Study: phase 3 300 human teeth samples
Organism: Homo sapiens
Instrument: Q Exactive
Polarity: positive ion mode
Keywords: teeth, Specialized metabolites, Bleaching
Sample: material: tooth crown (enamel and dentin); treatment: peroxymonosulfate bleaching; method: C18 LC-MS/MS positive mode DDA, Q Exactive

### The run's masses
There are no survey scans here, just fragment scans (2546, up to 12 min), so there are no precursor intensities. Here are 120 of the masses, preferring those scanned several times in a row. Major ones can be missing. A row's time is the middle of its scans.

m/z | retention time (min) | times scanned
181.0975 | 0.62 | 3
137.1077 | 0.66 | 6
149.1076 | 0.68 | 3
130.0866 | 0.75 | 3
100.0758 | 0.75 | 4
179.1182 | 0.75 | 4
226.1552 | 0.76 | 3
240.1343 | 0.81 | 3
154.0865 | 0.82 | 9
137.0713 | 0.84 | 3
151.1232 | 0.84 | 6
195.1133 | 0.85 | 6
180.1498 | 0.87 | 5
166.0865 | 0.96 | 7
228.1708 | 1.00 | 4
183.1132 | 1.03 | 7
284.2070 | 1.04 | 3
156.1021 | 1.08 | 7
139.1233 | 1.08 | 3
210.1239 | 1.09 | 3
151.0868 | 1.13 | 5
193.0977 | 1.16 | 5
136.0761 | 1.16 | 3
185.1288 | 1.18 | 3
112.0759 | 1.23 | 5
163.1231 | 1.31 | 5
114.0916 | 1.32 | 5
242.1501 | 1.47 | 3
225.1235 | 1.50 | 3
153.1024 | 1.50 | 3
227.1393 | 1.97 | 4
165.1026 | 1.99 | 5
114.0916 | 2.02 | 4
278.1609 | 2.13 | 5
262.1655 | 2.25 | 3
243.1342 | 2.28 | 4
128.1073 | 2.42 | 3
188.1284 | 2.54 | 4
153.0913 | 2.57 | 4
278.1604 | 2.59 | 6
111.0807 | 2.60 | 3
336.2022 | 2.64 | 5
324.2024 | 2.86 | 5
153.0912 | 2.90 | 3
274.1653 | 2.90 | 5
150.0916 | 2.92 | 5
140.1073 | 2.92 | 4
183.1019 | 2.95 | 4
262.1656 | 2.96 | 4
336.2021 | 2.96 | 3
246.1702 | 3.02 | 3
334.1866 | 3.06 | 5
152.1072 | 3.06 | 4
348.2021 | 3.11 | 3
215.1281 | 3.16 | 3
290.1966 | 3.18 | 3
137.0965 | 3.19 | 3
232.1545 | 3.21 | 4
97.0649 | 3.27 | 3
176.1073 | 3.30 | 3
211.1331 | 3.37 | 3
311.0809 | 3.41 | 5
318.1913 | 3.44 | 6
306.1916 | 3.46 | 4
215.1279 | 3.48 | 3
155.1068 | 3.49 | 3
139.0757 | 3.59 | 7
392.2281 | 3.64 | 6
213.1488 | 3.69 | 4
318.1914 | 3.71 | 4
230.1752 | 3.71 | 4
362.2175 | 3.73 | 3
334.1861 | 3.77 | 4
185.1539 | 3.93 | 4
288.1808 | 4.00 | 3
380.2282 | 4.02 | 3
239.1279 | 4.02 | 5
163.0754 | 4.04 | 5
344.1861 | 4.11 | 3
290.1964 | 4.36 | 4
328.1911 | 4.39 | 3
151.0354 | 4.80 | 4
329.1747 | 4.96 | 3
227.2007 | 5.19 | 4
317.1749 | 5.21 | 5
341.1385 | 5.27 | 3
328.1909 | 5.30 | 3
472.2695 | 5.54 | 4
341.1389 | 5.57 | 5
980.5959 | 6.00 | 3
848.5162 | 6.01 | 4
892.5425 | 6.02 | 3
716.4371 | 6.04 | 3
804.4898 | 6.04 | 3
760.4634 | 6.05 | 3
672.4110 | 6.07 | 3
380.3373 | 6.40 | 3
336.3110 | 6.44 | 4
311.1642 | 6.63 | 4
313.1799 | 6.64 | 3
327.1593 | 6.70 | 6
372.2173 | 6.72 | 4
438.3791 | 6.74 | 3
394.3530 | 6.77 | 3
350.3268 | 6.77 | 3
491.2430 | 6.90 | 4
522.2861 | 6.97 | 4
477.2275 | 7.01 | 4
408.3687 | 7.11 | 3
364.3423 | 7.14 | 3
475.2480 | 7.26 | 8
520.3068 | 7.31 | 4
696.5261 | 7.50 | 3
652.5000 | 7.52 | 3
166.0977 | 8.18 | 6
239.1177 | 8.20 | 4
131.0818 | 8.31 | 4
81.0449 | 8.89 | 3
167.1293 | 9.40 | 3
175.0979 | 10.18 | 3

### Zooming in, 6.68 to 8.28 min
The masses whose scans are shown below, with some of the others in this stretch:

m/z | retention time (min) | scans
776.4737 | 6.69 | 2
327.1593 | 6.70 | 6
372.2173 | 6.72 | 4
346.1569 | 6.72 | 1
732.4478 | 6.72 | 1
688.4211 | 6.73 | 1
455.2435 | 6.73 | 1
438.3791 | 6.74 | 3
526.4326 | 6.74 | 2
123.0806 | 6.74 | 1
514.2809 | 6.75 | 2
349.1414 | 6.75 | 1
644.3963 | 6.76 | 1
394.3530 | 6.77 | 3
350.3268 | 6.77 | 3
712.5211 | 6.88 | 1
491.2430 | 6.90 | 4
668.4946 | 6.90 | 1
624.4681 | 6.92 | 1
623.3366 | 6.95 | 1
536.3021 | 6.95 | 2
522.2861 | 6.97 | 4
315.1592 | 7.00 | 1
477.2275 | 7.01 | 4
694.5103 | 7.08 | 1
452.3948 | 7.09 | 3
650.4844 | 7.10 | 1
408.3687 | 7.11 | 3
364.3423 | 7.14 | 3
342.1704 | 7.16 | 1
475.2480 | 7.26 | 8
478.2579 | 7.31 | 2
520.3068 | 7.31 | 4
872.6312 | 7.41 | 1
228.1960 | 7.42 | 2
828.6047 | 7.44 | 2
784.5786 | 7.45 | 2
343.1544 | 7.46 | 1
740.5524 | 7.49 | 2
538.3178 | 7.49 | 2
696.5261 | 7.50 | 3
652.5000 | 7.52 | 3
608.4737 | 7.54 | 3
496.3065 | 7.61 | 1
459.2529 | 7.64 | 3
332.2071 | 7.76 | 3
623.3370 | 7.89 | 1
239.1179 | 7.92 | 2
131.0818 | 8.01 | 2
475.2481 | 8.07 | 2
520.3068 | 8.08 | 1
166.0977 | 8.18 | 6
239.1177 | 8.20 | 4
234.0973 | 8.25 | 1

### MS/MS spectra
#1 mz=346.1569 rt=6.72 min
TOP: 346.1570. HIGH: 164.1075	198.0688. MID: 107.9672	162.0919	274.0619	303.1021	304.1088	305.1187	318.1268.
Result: Precursor loses C2H4 to 318.1268. C20H25ClNO2+; most likely C20H24ClNO2 as [M+H]+. No structure assigned. This scan alone may not settle the call. Estimated probability 0.76.

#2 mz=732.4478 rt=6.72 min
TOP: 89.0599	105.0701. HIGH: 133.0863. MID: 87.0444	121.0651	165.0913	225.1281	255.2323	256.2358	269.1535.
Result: Low-mass fragments fit 133.0863 C6H13O3+, 121.0651 C8H9O+, 105.0701 C8H9+, 89.0599 C4H9O2+, 87.0444 C4H7O2+. Often a marker: 133.0863 (polyethylene glycol unit), 89.0599 (polyethylene glycol unit); isomers are possible. No formula scored well. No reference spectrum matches.

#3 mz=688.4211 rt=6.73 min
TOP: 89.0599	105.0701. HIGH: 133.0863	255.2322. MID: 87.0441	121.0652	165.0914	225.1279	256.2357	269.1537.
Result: Low-mass fragments fit 165.0914 C10H13O2+, 133.0863 C6H13O3+, 121.0652 C8H9O+, 105.0701 C8H9+, 89.0599 C4H9O2+. Often a marker: 133.0863 (polyethylene glycol unit), 89.0599 (polyethylene glycol unit); isomers are possible. No formula scored well. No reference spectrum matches.

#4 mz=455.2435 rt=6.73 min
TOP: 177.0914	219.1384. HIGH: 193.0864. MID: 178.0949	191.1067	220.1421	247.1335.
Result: Tentative composition C27H35O6+. Estimated probability 0.62.

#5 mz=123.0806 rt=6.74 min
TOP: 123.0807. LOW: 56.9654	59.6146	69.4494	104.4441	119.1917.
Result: Composition C8H11O+; not identified further. This scan alone may not settle the call.

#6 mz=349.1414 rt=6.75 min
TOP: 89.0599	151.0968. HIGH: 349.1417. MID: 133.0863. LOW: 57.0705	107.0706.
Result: C20H22NaO4+; most likely C20H22O4 as [M+Na]+. No structure assigned. This ion alone may not settle the call. Estimated probability 0.90.

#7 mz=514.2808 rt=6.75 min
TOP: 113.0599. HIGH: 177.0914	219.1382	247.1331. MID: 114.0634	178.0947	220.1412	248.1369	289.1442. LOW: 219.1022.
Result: Likely C=C(C)C(=O)OCCOCCOc1ccc(C(C)(C)c2ccc(OCCOC(=O)C(=C)C)cc2)cc1 or a close isomer (C29H36O7, [M+NH4]+). Estimated probability 0.89. Class: Benzene and substituted derivatives.
Chance of each structure for C29H36O7 [M+NH4]+:
  C=C(C)C(=O)OCCOCCOc1ccc(C(C)(C)c2ccc(OCCOC(=O)C(=C)C)cc2)cc1 0.44
  other 0.56

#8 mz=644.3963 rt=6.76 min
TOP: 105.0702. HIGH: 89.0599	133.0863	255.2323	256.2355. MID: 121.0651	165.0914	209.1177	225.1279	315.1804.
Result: Low-mass fragments fit 165.0914 C10H13O2+, 133.0863 C6H13O3+, 121.0651 C8H9O+, 105.0702 C8H9+, 89.0599 C4H9O2+. Often a marker: 133.0863 (polyethylene glycol unit), 89.0599 (polyethylene glycol unit); isomers are possible. No formula scored well. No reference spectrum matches.

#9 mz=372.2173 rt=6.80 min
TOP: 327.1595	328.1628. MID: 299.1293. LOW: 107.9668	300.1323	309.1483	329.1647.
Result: Precursor loses C2H7N to 327.1595. Tentative composition C22H30NO4+. Estimated probability 0.69.

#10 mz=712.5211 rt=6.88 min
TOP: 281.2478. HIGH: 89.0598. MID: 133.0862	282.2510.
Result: C36H74NO12+; most likely C36H70O12 as [M+NH4]+. No structure assigned. Estimated probability 0.96. Class: Fatty Acyls.
Chance of each structure for C36H70O12 [M+NH4]+:
  CCCCCCC(O)CC=CCCCCCCCC(=O)OCCOCCOCCOCCOCCOCCOCCOCCOCCO (in silico) 0.07
  CCCCCCC=CCCCCCCCC(=O)OCCOCCOCCOCCOCCOCCOCCOCCOCCOCCO (in silico) 0.03
  other 0.90

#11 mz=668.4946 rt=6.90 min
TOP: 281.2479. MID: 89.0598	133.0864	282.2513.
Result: C34H70NO11+; most likely C34H66O11 as [M+NH4]+. No structure assigned. Estimated probability 0.95.

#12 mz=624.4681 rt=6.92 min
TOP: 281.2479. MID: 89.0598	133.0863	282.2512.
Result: C32H66NO10+; most likely C32H62O10 as [M+NH4]+. No structure assigned. Estimated probability 0.99. Class: Fatty Acyls.
Chance of each structure for C32H62O10 [M+NH4]+:
  CCCCCCC=CCCCCCCCC(=O)OCCOCCOCCOCCOCCOCCOCCOCCO (in silico) 0.18
  other 0.82

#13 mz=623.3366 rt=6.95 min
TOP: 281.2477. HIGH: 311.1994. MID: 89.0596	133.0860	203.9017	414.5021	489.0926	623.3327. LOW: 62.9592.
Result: Low-mass fragments fit 133.0860 C6H13O3+, 89.0596 C4H9O2+. Often a marker: 89.0596 (polyethylene glycol unit); isomers are possible. No formula scored well. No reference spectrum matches.

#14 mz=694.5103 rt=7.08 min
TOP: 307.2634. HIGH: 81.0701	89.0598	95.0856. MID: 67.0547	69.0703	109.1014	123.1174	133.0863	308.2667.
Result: C36H72NO11+; most likely C36H68O11 as [M+NH4]+. No structure assigned. Estimated probability 0.91. Class: Fatty Acyls.
Chance of each structure for C36H68O11 [M+NH4]+:
  CCCCCC=CCC=CCCCCCCCC(=O)OCCOCCOCCOCCOCCOCCOCCOCCOCCO (in silico) 0.22
  other 0.78

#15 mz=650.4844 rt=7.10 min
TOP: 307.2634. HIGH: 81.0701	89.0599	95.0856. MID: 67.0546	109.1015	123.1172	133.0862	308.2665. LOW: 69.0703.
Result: C34H68NO10+; most likely C34H64O10 as [M+NH4]+. No structure assigned. Estimated probability 0.92. Class: Fatty Acyls.
Chance of each structure for C34H64O10 [M+NH4]+:
  CCCCCC=CCC=CCCCCCCCC(=O)OCCOCCOCCOCCOCCOCCOCCOCCO (in silico) 0.19
  other 0.81

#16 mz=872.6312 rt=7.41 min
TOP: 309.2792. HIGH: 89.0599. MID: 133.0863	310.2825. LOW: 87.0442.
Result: C44H90NO15+; most likely C44H86O15 as [M+NH4]+. No structure assigned. Estimated probability 0.93.
Chance of each structure for C44H86O15 [M+NH4]+:
  CCCCCCCCC=CCCCCCCCC(=O)OCCOCCOCCOCCOCCOCCOCCOCCOCCOCCOCCOCCOCCO (in silico) 0.20
  other 0.80

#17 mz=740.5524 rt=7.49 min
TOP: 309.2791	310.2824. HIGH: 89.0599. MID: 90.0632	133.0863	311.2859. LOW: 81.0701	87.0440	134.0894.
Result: C38H78NO12+; most likely C38H74O12 as [M+NH4]+. No structure assigned. Estimated probability 0.96. Class: Fatty Acyls.
Chance of each structure for C38H74O12 [M+NH4]+:
  CCCCCCCCC=CCCCCCCCC(=O)OCCOCCOCCOCCOCCOCCOCCOCCOCCOCCO (in silico) 0.22
  other 0.78

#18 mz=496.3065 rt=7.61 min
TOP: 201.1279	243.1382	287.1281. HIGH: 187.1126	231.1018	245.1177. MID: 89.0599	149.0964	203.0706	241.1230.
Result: C30H42NO5+; most likely C30H38O5 as [M+NH4]+. No structure assigned. Estimated probability 0.94.

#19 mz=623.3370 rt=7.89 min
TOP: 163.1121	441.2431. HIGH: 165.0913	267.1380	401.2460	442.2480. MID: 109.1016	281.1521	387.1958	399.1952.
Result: Low-mass fragments fit 165.0913 C10H13O2+, 163.1121 C11H15O+, 109.1016 C8H13+. No formula scored well. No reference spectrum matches.

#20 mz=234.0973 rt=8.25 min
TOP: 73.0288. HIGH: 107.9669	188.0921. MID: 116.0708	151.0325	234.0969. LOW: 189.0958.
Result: Composition C9H16NO6+; not identified further. Estimated probability 0.99. Class: Carboxylic acids and derivatives.
Chance of each structure for C9H15NO6 [M+H]+:
  2-[bis(2-formyloxyethyl)amino]ethyl formate, O=COCCN(CCOC=O)CCOC=O 0.37
  3-[bis(2-formyloxyethyl)amino]propanoic acid, O=COCCN(CCOC=O)CCC(=O)O 0.05
  3-[bis(2-carboxyethyl)amino]propanoic acid, O=C(O)CCN(CCC(=O)O)CCC(=O)O 0.04
  other 0.54

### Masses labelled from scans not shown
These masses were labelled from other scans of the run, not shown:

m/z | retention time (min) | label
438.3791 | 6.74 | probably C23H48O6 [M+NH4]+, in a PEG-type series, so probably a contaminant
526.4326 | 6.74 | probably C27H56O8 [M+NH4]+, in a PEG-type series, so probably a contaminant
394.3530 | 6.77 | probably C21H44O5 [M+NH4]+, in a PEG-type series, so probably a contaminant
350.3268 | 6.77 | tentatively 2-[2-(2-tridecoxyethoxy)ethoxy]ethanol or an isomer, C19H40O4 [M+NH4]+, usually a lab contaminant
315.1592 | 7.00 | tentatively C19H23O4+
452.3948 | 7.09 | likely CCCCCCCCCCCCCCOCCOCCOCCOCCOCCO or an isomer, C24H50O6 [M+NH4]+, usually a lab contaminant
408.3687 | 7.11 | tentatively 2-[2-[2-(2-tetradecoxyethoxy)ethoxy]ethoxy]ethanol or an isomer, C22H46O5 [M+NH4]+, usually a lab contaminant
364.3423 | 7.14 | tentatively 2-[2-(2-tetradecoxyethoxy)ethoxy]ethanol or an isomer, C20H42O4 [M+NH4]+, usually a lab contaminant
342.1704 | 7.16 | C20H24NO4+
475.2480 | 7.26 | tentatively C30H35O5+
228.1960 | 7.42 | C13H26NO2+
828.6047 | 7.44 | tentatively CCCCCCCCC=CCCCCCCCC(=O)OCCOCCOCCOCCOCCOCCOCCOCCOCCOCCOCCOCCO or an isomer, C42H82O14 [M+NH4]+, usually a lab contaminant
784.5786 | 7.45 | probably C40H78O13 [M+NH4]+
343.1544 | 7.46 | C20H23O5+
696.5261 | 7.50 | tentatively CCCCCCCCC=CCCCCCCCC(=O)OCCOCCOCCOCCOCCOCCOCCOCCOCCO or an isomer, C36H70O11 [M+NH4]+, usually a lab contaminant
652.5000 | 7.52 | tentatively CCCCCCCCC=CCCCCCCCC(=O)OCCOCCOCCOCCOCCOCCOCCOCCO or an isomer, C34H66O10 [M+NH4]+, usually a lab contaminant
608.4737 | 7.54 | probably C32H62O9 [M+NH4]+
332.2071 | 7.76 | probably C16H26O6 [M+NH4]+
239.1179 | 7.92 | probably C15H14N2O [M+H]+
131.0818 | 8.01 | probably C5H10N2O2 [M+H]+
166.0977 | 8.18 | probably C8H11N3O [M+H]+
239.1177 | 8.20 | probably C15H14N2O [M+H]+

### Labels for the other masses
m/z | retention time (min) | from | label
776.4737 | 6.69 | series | probably an ethoxylated polymer, one of a series 44.026 Da apart in neutral mass
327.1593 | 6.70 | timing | probably [M+H]+ of the molecule that gives 349.1414 (C20H22O4)
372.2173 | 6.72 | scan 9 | tentatively C22H30NO4+
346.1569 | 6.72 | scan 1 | probably C20H24ClNO2 [M+H]+
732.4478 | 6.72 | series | probably an ethoxylated polymer, one of a series 44.026 Da apart in neutral mass
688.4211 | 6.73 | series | probably an ethoxylated polymer, one of a series 44.026 Da apart in neutral mass
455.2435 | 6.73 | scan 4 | tentatively C27H35O6+
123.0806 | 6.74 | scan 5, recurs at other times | probably C8H11O+ (perhaps background, or a peak's tail)
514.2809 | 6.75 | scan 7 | likely C=C(C)C(=O)OCCOCCOc1ccc(C(C)(C)c2ccc(OCCOC(=O)C(=C)C)cc2)cc1 or an isomer, C29H36O7 [M+NH4]+, usually a lab contaminant
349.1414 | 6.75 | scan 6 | probably C20H22O4 [M+Na]+
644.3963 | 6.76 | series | probably an ethoxylated polymer, one of a series 44.026 Da apart in neutral mass
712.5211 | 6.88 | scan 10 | probably C36H70O12 [M+NH4]+
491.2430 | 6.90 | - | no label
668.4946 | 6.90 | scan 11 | probably C34H66O11 [M+NH4]+
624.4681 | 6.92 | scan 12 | probably C32H62O10 [M+NH4]+
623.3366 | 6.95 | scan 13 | no label
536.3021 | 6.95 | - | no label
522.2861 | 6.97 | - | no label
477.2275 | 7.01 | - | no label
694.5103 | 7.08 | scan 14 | probably C36H68O11 [M+NH4]+
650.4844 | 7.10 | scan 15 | probably C34H64O10 [M+NH4]+
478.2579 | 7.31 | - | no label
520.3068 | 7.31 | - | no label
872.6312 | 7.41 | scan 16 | probably C44H86O15 [M+NH4]+
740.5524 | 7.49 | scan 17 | probably C38H74O12 [M+NH4]+
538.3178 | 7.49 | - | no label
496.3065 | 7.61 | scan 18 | probably C30H38O5 [M+NH4]+
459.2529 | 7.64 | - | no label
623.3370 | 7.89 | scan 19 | no label
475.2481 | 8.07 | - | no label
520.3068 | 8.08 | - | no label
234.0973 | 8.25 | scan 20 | C9H16NO6+

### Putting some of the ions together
- At 6.75 min, 2 masses probably come from one molecule, C20H22O4: 349.1414 [M+Na]+ and 327.1593 [M+H]+.